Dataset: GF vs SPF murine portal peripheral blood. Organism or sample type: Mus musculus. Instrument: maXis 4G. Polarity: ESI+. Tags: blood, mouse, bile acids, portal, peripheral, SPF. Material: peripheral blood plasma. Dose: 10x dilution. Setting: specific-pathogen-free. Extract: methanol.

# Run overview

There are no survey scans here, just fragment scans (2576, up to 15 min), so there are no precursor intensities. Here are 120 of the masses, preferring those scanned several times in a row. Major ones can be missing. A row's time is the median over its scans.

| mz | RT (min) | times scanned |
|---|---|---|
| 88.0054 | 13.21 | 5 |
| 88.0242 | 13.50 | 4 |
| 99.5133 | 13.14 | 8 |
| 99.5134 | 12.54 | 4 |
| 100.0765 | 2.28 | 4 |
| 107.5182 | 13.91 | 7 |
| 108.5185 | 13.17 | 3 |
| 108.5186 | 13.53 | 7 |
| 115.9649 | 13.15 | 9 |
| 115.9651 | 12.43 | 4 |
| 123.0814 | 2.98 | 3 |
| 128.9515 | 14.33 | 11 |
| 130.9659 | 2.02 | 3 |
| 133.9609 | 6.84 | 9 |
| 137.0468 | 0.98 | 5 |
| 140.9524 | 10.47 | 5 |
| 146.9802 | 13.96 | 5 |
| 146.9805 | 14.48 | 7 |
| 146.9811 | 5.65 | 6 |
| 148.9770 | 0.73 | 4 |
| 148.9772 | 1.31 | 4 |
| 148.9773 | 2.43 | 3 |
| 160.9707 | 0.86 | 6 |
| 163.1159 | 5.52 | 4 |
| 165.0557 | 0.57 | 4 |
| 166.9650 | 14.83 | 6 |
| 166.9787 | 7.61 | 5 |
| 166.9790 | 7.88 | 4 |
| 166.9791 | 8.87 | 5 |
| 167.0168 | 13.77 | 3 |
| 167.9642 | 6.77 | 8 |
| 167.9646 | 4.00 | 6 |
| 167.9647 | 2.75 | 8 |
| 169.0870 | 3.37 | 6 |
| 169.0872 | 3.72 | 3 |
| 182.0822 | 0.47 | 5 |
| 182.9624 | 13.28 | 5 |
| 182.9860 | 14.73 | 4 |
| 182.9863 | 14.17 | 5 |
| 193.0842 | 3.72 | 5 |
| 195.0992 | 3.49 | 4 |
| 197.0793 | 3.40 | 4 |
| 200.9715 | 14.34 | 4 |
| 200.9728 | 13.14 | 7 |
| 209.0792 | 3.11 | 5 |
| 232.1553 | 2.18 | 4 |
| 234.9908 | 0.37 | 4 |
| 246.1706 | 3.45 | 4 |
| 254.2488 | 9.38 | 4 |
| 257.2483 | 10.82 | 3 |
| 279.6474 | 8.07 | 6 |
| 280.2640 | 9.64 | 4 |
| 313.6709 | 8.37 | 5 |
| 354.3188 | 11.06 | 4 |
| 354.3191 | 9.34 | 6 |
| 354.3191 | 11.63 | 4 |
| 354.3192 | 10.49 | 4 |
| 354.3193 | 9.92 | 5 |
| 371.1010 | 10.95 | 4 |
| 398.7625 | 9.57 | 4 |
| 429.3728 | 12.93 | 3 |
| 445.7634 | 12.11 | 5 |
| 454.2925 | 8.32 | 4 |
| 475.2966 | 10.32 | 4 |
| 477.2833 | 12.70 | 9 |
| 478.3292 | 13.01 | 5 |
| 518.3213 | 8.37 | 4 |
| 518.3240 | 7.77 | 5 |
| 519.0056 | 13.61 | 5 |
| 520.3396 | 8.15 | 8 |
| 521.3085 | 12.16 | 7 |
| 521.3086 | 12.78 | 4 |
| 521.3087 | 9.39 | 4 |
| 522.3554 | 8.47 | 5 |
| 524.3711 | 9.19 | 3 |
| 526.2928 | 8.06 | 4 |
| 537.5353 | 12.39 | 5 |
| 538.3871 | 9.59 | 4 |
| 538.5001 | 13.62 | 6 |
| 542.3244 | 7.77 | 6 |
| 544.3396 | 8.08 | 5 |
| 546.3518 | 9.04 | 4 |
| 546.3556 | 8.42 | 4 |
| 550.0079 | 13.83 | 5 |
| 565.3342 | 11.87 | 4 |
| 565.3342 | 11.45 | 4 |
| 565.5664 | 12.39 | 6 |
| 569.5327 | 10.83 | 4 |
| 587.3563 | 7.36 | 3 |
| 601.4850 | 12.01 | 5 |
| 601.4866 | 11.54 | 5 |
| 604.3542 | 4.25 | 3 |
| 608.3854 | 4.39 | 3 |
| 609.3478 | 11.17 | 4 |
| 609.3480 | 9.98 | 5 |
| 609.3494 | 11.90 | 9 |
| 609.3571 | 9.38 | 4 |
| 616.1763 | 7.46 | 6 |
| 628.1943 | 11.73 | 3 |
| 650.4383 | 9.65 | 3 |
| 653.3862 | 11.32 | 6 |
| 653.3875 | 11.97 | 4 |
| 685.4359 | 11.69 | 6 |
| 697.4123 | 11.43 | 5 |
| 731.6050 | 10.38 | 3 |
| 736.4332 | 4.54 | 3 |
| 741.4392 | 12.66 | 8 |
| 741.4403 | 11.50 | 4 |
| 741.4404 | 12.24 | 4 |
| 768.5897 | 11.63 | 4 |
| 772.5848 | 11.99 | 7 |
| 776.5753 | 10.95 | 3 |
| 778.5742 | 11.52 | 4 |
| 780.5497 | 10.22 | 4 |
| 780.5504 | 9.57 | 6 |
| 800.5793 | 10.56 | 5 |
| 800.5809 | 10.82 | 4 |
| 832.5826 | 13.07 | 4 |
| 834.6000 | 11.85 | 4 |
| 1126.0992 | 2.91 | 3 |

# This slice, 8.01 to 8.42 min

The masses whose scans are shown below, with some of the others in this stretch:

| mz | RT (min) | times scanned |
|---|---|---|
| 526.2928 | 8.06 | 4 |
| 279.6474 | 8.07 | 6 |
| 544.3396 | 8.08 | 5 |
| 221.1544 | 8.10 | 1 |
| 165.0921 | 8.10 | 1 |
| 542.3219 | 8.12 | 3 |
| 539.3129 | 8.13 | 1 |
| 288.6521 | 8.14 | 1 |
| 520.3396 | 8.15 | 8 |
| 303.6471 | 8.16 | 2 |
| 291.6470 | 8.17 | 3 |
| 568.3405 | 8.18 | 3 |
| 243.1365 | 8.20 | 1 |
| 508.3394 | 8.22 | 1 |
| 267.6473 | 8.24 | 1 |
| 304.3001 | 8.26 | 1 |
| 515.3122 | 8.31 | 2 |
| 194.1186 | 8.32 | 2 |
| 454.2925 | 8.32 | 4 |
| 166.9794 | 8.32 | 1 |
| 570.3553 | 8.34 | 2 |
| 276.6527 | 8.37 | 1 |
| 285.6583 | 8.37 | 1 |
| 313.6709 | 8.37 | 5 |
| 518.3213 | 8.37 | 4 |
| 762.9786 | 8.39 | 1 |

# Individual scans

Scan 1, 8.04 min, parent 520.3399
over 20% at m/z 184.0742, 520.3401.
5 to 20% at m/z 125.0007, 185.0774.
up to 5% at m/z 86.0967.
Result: Probably LPC 18:2, C26H50NO7P, as [M+H]+.
Assigned peaks: 520.3401 C26H51NO7P+ (precursor); 184.0742 C5H15NO4P+; 125.0007 C2H6O4P+; 86.0967 C5H12N+

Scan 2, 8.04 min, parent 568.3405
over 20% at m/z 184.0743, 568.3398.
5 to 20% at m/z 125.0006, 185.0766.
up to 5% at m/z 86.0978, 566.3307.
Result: Probably LPC 22:6, C30H50NO7P, as [M+H]+.
Assigned peaks: 568.3398 C30H51NO7P+ (precursor); 184.0743 C5H15NO4P+; 125.0006 C2H6O4P+; 86.0978 C5H12N+

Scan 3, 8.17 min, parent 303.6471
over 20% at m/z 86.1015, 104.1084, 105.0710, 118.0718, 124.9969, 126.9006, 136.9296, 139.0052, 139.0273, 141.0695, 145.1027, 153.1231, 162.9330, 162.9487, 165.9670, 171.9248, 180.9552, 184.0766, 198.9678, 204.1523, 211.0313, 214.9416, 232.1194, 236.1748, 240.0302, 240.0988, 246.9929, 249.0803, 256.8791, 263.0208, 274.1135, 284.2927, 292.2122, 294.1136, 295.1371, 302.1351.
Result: Formula: undetermined. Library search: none.

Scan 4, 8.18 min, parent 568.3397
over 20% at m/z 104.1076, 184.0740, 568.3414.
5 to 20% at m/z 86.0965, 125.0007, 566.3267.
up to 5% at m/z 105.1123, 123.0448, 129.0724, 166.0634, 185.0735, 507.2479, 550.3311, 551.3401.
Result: [M+H]+ of LPC 22:6, C30H50NO7P (rule-based lipid annotation). The chain is known only by its carbons and double bonds.
Assigned peaks: 568.3414 C30H51NO7P+ (precursor); 184.0740 C5H15NO4P+; 166.0634 C5H13NO3P+; 125.0007 C2H6O4P+; 104.1076 C5H14NO+; 86.0965 C5H12N+

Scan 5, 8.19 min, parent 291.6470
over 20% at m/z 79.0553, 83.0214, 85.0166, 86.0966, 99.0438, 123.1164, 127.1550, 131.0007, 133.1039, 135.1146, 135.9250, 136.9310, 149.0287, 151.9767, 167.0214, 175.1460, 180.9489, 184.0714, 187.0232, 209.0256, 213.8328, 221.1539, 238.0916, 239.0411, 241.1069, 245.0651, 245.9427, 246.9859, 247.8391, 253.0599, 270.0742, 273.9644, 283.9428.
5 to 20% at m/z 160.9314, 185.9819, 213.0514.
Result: Formula: undetermined. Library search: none.

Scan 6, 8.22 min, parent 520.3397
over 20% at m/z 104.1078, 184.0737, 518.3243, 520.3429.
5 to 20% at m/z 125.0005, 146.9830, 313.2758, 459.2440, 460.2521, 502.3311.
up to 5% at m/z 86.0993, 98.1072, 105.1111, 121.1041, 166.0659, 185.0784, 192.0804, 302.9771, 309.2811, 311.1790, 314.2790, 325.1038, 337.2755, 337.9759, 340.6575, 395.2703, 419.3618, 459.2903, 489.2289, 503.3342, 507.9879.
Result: Tentatively the lipid LPC 18:2 (C26H50NO7P, [M+H]+).
Assigned peaks: 520.3429 C26H51NO7P+ (precursor); 502.3311 C26H49NO6P+ (H2O lost); 337.2755 C21H37O3+; 313.2758 C19H37O3+; 184.0737 C5H15NO4P+; 125.0005 C2H6O4P+; 104.1078 C5H14NO+

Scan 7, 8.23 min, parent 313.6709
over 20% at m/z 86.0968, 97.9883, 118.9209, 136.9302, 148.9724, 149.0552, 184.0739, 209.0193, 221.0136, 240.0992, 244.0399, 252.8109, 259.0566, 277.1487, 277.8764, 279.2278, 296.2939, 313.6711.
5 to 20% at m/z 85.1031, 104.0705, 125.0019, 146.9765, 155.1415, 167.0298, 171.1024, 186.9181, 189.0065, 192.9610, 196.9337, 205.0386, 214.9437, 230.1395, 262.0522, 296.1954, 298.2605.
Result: Formula: undetermined. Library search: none.

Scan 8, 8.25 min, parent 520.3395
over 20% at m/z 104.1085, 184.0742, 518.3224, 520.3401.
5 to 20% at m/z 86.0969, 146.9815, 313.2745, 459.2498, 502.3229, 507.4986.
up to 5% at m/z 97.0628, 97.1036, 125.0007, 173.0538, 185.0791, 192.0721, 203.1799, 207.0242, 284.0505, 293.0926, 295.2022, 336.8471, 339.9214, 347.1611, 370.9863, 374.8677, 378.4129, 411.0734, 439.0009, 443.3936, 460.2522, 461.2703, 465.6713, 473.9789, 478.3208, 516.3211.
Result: Ion C26H51NO7P+, likely [M+H]+ of C26H50NO7P; structure open. Likely class: Glycerophospholipids.
Assigned peaks: 520.3401 C26H51NO7P+ (precursor); 461.2703 C23H42O7P+ (C3H9N lost); 313.2745 C19H37O3+; 203.1799 C15H23+; 184.0742 C5H15NO4P+; 125.0007 C2H6O4P+; 104.1085 C5H14NO+; 86.0969 C5H12N+

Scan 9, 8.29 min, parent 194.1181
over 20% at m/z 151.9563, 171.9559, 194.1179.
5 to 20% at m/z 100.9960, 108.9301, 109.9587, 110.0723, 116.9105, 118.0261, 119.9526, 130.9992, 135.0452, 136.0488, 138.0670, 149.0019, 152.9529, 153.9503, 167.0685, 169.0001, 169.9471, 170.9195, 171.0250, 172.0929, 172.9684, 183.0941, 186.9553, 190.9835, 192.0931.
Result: Best ion formula, uncertain: C11H16NO2+. A better scan would help confirm this.

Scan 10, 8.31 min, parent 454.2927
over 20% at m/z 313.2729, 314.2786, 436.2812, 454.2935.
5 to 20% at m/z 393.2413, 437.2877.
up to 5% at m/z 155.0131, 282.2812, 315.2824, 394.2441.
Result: The ion is C21H45NO7P+. A better scan would help confirm this.

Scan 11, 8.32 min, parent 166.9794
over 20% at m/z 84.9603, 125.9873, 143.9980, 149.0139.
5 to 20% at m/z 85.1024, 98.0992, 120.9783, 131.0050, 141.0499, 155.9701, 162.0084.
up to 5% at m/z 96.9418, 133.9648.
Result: Likely iron adduct ion: FeC6H7O2+.

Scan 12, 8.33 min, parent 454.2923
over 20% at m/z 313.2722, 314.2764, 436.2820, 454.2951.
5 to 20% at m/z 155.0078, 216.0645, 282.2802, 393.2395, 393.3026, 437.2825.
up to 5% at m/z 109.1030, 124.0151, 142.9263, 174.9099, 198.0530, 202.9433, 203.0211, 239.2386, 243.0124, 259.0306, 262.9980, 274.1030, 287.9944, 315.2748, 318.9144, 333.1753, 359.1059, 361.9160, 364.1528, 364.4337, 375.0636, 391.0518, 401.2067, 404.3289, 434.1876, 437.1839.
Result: The ion is C21H45NO7P+. A better scan would help confirm this.

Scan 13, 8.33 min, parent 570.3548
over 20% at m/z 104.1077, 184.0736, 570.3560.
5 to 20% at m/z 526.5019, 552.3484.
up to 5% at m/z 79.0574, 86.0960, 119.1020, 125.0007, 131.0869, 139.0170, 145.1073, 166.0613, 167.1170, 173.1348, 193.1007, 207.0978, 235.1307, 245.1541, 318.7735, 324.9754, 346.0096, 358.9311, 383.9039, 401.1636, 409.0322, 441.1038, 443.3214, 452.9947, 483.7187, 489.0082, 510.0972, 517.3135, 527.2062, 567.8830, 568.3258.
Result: Level 3: LPC 22:5 | C30H52NO7P | [M+H]+. Double-bond position and branching are not determined.
Assigned peaks: 570.3560 C30H53NO7P+ (precursor); 552.3484 C30H51NO6P+ (H2O lost); 193.1007 C8H18O3P+; 184.0736 C5H15NO4P+; 125.0007 C2H6O4P+; 104.1077 C5H14NO+

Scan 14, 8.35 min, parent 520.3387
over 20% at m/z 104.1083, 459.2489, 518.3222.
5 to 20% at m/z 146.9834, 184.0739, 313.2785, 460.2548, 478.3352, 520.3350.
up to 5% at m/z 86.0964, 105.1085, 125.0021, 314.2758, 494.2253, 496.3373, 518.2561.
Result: The ion is C26H51NO7P+. A better scan would help confirm this.

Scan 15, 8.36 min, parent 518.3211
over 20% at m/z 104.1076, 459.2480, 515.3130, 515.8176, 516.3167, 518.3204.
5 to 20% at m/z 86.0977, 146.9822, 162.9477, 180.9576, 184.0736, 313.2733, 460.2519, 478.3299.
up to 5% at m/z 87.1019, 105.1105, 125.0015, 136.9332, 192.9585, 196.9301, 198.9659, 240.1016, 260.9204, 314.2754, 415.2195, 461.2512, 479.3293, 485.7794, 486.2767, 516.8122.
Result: Formula: undetermined. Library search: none.

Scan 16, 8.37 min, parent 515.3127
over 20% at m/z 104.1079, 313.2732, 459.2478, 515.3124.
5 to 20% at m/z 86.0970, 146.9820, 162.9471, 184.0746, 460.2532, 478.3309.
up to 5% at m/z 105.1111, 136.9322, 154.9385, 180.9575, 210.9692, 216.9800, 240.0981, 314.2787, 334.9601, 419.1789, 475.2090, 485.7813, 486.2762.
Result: Formula: undetermined. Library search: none.

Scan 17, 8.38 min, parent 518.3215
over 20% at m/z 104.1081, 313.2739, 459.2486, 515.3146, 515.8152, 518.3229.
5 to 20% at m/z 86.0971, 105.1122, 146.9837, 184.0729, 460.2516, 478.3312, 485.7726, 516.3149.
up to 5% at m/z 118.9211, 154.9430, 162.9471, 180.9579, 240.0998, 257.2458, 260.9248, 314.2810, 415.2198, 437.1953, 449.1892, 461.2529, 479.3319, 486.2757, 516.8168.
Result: The ion is C24H50NNaO7P+. A better scan would help confirm this.

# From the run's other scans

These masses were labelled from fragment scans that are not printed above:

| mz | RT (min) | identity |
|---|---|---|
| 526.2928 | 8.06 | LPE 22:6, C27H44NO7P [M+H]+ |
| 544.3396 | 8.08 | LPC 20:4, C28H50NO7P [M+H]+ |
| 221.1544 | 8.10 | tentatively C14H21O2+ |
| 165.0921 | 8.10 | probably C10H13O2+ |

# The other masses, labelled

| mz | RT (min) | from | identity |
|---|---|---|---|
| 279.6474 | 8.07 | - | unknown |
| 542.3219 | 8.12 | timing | probably [M+Na]+ of the molecule that gives 520.3396 (likely LPC 18:2) |
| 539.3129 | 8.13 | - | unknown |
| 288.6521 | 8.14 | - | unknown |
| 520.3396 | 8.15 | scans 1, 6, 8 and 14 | likely LPC 18:2, C26H50NO7P [M+H]+ |
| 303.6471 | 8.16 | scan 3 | unknown |
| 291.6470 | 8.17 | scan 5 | unknown |
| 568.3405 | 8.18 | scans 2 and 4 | likely LPC 22:6, C30H50NO7P [M+H]+ |
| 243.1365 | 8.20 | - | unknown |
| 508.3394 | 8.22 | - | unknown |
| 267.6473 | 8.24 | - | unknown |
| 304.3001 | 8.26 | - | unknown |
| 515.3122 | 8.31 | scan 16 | unknown |
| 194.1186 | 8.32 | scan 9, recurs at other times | tentatively C11H16NO2+ (perhaps background, or a peak's tail) |
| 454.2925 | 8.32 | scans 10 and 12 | probably C21H45NO7P+ |
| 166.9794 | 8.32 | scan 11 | probably an iron adduct ion |
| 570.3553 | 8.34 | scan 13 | LPC 22:5, C30H52NO7P [M+H]+ |
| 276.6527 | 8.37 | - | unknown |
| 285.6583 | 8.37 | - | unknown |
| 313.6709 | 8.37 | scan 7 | unknown |
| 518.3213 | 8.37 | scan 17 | probably C24H50NNaO7P+ |
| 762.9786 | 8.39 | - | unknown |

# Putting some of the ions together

- At 8.15 min, 2 masses probably come from one molecule, likely LPC 18:2 (C26H50NO7P): 520.3396 [M+H]+ and 542.3219 [M+Na]+.